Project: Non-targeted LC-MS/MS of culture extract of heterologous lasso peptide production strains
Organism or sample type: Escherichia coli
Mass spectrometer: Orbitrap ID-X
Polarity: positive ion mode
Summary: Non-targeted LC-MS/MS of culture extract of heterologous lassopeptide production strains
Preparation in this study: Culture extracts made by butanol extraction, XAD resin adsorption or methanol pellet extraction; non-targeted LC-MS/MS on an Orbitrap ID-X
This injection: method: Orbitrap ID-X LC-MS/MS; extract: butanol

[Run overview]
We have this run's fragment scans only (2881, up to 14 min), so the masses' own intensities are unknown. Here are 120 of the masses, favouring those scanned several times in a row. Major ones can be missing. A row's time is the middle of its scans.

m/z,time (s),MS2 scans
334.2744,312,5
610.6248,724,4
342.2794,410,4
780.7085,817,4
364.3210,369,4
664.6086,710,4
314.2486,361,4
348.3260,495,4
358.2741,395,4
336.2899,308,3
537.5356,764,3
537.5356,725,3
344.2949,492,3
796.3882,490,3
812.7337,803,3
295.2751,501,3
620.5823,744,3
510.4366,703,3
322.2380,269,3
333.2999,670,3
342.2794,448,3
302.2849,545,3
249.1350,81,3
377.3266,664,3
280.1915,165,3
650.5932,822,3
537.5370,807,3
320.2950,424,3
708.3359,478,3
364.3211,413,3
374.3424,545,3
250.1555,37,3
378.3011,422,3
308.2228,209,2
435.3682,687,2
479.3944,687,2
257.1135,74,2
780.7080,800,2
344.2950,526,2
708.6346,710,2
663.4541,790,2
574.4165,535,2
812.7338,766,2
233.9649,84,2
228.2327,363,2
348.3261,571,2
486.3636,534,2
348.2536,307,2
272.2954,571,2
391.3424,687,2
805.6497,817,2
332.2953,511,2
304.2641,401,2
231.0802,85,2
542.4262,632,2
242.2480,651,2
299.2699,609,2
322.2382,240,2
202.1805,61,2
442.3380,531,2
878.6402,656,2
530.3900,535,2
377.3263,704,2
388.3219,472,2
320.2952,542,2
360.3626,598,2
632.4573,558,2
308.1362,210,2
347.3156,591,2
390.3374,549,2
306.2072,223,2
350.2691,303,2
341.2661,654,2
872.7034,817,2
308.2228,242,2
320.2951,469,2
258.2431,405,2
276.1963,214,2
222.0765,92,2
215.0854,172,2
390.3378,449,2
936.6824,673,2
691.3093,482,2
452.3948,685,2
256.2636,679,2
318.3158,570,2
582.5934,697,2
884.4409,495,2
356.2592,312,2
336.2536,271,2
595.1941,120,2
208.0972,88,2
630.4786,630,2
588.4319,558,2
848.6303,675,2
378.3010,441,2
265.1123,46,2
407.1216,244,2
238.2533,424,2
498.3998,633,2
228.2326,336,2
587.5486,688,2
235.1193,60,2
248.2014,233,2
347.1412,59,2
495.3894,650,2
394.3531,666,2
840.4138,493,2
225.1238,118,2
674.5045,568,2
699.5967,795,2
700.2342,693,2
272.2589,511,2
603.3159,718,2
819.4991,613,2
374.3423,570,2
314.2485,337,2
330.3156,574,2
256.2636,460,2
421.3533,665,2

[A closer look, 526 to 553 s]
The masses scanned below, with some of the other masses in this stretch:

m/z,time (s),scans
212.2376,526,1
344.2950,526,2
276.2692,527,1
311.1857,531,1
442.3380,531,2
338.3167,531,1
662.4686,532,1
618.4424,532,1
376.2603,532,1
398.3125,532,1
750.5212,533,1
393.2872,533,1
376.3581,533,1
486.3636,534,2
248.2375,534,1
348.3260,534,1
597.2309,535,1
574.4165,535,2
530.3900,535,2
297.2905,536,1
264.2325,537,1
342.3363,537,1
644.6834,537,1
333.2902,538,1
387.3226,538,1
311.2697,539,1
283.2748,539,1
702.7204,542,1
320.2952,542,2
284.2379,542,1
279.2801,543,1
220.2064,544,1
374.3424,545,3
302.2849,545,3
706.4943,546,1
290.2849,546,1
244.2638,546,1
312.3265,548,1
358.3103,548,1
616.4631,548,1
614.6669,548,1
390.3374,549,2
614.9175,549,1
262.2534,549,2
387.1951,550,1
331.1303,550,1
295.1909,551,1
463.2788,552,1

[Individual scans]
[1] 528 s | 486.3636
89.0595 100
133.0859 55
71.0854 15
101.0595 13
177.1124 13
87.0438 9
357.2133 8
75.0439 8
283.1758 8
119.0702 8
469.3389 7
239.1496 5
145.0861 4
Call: Assigned ions: 133.0859 C6H13O3+, 89.0595 C4H9O2+. Ion C23H52NO9+, likely [M+NH4]+ of C23H48O9; structure open. Likely class: Glycerolipids.
Chance of each structure for C23H48O9 [M+NH4]+: CCCCC(CC)COCC(O)COCCOCCOCCOCCOCCOCCO (in silico), p=16%; CCCCCCCCOCC(O)COCCOCCOCCOCCOCCOCCO (in silico), p=4%; other, p=80%

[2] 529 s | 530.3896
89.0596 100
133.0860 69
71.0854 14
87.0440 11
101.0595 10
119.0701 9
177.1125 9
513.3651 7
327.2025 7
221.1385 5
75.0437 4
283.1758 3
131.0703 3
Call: Fragment formulas: 133.0860 C6H13O3+, 119.0701 C5H11O3+, 101.0595 C5H9O2+, 89.0596 C4H9O2+, 87.0440 C4H7O2+, 71.0854 C5H11+. Ion C25H56NO10+, likely [M+NH4]+ of C25H52O10; structure open. Likely class: Glycerolipids.
Chance of each structure for C25H52O10 [M+NH4]+: CCCCCCCCOCC(O)COCCOCCOCCOCCOCCOCCOCCO (in silico), p=6%; CCCCC(CC)COCC(O)COCCOCCOCCOCCOCCOCCOCCO (in silico), p=4%; other, p=90%

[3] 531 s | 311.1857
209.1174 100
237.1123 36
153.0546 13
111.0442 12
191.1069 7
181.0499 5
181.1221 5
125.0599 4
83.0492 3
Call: Assigned product ions: 237.1123 C13H17O4+, 209.1174 C12H17O3+, 153.0546 C8H9O3+. Ion C17H27O5+, likely [M+H]+ of C17H26O5; structure open.

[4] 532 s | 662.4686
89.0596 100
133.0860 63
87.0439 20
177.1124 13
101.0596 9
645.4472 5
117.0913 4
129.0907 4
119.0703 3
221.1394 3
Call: Assigned ions: 177.1124 C8H17O4+, 133.0860 C6H13O3+, 89.0596 C4H9O2+, 87.0439 C4H7O2+. Ion C31H68NO13+, likely [M+NH4]+ of C31H64O13; structure open.
Chance of each structure for C31H64O13 [M+NH4]+: CCCCCCCOCCOCCOCCOCCOCCOCCOCCOCCOCCOCCOCCOCCO, p=19%; CC(CO)OCC(C)OCC(C)OCC(C)OCC(C)OCC(C)OCC(C)OCCOCCOCCOCCOCCO (in silico), p=7%; other, p=74%

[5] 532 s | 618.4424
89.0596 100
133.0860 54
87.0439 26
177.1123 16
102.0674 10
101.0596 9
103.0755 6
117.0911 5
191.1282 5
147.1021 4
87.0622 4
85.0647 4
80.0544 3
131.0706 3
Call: Assigned ions: 177.1123 C8H17O4+, 133.0860 C6H13O3+, 103.0755 C5H11O2+, 101.0596 C5H9O2+, 89.0596 C4H9O2+, 87.0439 C4H7O2+. Ion C29H64NO12+, likely [M+NH4]+ of C29H60O12; structure open. Likely class: Organooxygen compounds.
Chance of each structure for C29H60O12 [M+NH4]+: CC(CO)OCC(C)OCC(C)OCC(C)OCC(C)OCC(C)OCC(C)OCCOCCOCCOCCO (in silico), p=10%; other, p=90%

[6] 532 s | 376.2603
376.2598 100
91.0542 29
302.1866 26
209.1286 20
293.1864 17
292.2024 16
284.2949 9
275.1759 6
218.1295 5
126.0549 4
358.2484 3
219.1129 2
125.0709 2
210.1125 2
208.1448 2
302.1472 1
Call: Fragments: 302.1866 C17H24N3O2+, 293.1864 C16H25N2O3+, 292.2024 C16H26N3O2+, 275.1759 C16H23N2O2+, 209.1286 C11H17N2O2+, 91.0542 C7H7+. The ion is C21H34N3O3+.

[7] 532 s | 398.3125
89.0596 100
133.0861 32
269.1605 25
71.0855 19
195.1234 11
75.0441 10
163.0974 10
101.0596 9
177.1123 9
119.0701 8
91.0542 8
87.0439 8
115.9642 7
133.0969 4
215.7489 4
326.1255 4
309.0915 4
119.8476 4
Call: By mass alone: 163.0974 C8H11N4+, 133.0861 C6H13O3+, 89.0596 C4H9O2+, 75.0441 C3H7O2+, 71.0855 C5H11+. No confident formula. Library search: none.

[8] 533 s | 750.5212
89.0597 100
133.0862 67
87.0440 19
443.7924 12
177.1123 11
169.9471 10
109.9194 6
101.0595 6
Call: By mass alone: 133.0862 C6H13O3+, 101.0595 C5H9O2+, 89.0597 C4H9O2+, 87.0440 C4H7O2+. No confident formula. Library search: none.

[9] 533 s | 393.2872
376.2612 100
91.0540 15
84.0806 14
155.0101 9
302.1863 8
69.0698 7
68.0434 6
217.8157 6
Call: Ion formula probably C21H37N4O3+. This scan alone may not settle the call.

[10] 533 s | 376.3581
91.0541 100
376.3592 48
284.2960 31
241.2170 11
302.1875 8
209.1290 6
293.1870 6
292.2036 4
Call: The ion is C25H46NO+. Likely class: Benzene and substituted derivatives.
Chance of each structure for C25H46NO [M]+: benzyl-(2-hydroxyhexadecyl)-dimethylazanium, CCCCCCCCCCCCCCC(O)C[N+](C)(C)Cc1ccccc1, p=12%; C[N+](C)(CCCCCCCCCCCCCCCCO)Cc1ccccc1 (in silico), p=9%; other, p=79%

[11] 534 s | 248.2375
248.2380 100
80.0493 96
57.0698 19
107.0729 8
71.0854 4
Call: Assigned product ions: 80.0493 C5H6N+, 71.0854 C5H11+, 57.0698 C4H9+. Likely 1-dodecylpyridin-1-ium, CCCCCCCCCCCC[n+]1ccccc1 or a close isomer (C17H30N, [M]+).

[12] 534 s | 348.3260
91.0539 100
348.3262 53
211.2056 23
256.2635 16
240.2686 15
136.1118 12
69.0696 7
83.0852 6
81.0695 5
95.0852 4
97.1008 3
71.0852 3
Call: Assigned ions: 256.2635 C16H34NO+, 211.2056 C14H27O+, 91.0539 C7H7+. Ion C23H42NO+, likely [M]+ of C23H42NO; structure open. Likely class: Benzene and substituted derivatives.
Chance of each structure for C23H42NO [M]+: CCCCCCCCCCCCC(O)C[N+](C)(C)Cc1ccccc1 (in silico), p=16%; other, p=84%

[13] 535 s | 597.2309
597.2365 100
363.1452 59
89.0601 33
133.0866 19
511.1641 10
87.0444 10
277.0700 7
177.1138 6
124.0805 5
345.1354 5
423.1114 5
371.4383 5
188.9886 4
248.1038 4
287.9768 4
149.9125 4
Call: By mass alone: 89.0601 C4H9O2+, 87.0444 C4H7O2+. No confident formula. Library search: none.

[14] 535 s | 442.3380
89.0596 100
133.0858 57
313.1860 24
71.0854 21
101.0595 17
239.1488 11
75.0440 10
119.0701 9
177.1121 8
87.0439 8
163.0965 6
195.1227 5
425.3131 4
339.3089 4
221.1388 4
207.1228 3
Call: Assigned ions: 133.0858 C6H13O3+, 89.0596 C4H9O2+. Ion C21H48NO8+, likely [M+NH4]+ of C21H44O8; structure open. Likely class: Glycerolipids.
Chance of each structure for C21H44O8 [M+NH4]+: CCCCC(CC)COCC(O)COCCOCCOCCOCCOCCO (in silico), p=15%; CCCCCCCCOCC(O)COCCOCCOCCOCCOCCO (in silico), p=4%; other, p=81%

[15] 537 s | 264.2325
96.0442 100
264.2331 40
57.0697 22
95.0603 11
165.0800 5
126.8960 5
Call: Fragment formulas: 96.0442 C5H6NO+, 57.0697 C4H9+. Ion C17H30NO+, likely [M+H]+ of C17H29NO; structure open.
Chance of each structure for C17H29NO [M+H]+: 2-dodecoxypyridine, CCCCCCCCCCCCOc1ccccn1, p=50%; 4-dodecoxypyridine, CCCCCCCCCCCCOc1ccncc1, p=9%; 3-dodecoxypyridine, CCCCCCCCCCCCOc1cccnc1, p=4%; other, p=37%

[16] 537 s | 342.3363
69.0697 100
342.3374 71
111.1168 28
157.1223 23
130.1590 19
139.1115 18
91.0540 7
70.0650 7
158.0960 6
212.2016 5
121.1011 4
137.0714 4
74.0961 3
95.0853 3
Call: By mass alone: 157.1223 C9H17O2+, 139.1115 C9H15O+, 130.1590 C8H20N+, 111.1168 C8H15+, 69.0697 C5H9+. Formula candidates: C21H44NO2+, score 0.54. Top candidate: [M+H]+ of C21H43NO2. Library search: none.

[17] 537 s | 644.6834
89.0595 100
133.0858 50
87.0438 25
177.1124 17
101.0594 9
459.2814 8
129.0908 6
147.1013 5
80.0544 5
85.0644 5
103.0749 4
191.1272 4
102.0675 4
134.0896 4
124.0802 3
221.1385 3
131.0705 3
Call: By mass alone: 133.0858 C6H13O3+, 129.0908 C7H13O2+, 101.0594 C5H9O2+, 89.0595 C4H9O2+, 87.0438 C4H7O2+. No confident formula. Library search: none.

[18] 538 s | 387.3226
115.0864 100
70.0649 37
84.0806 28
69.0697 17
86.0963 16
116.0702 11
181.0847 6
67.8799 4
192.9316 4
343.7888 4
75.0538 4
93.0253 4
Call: Fragment formulas: 115.0864 C5H11N2O+, 84.0806 C5H10N+, 70.0649 C4H8N+, 69.0697 C5H9+. Ion C21H43N2O4+, likely [M+H]+ of C21H42N2O4; structure open.

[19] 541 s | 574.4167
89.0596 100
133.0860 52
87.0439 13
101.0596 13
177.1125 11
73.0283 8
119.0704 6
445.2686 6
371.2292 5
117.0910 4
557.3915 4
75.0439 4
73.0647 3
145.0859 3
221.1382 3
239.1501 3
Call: Fragment formulas: 133.0860 C6H13O3+, 89.0596 C4H9O2+. Ion C27H60NO11+, likely [M+NH4]+ of C27H56O11; structure open. Likely class: Organooxygen compounds.
Chance of each structure for C27H56O11 [M+NH4]+: CCCCCCCOCCOCCOCCOCCOCCOCCOCCOCCOCCOCCO, p=52%; other, p=48%

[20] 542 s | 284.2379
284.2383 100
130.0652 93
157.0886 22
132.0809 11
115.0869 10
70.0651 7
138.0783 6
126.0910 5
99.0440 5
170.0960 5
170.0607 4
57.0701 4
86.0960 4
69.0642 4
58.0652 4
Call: Peaks explained: 170.0960 C12H12N+, 132.0809 C9H10N+, 130.0652 C9H8N+, 86.0960 C5H12N+, 70.0651 C4H8N+, 57.0701 C4H9+. Ion C20H30N+, likely [M+H]+ of C20H29N; structure open.

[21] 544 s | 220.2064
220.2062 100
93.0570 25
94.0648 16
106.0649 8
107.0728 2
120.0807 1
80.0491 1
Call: Fragments: 106.0649 C7H8N+, 94.0648 C6H8N+. The ion is C15H26N+. Likely class: Pyridines and derivatives.

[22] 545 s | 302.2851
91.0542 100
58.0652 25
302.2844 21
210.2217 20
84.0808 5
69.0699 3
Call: The ion is C21H36N+.

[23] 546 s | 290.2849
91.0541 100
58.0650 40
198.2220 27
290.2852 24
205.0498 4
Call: The ion is C20H36N+.

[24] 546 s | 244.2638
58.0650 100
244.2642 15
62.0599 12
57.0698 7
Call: Fragments: 62.0599 C2H8NO+, 58.0650 C3H8N+. Ion C15H34NO+, likely [M+H]+ of C15H33NO; structure open.

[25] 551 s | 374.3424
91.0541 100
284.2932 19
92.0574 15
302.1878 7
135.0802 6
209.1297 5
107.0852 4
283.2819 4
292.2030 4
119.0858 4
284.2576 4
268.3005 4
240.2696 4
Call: Peaks explained: 135.0802 C9H11O+, 107.0852 C8H11+, 91.0541 C7H7+. The ion is C25H44NO+.

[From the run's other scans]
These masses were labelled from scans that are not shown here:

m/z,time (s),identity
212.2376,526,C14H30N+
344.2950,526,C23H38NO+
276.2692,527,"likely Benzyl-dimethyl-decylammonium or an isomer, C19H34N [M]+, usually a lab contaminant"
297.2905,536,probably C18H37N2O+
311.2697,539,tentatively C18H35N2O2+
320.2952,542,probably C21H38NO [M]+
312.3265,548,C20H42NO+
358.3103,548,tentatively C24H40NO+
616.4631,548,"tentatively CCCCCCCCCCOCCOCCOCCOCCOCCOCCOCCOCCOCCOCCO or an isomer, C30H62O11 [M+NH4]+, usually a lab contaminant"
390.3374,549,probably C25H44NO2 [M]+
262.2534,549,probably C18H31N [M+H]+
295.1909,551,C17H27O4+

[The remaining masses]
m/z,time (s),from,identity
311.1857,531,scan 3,probably C17H26O5 [M+H]+
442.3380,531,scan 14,"probably C21H44O8 [M+NH4]+, in a PEG-type series, so probably a contaminant"
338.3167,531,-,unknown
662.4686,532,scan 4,"probably C31H64O13 [M+NH4]+, in a PEG-type series, so probably a contaminant"
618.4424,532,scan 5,"probably C29H60O12 [M+NH4]+, in a PEG-type series, so probably a contaminant"
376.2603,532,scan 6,C21H34N3O3+
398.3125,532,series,"likely a PEG-type polymer or detergent, one of a series with steps of C2H4O"
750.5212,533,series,"likely a PEG-type polymer or detergent, one of a series with steps of C2H4O"
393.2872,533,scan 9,tentatively C21H37N4O3+
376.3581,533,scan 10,C25H46NO+
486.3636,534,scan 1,"probably C23H48O9 [M+NH4]+, in a PEG-type series, so probably a contaminant"
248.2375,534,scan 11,"likely 1-dodecylpyridin-1-ium or an isomer, C17H30N [M]+, usually a lab contaminant"
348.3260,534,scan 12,probably C23H42NO [M]+
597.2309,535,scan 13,unknown
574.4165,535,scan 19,"probably C27H56O11 [M+NH4]+, in a PEG-type series, so probably a contaminant"
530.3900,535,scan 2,"probably C25H52O10 [M+NH4]+, in a PEG-type series, so probably a contaminant"
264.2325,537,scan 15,probably C17H29NO [M+H]+
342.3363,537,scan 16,unknown
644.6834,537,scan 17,unknown
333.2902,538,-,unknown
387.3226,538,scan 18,probably C21H42N2O4 [M+H]+
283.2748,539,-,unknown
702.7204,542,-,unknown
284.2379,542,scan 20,probably C20H29N [M+H]+
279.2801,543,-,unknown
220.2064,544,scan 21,C15H26N+
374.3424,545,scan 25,C25H44NO+
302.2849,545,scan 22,C21H36N+
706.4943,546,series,"likely a PEG-type polymer or detergent, one of a series with steps of C2H4O"
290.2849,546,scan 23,C20H36N+
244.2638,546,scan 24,probably C15H33NO [M+H]+
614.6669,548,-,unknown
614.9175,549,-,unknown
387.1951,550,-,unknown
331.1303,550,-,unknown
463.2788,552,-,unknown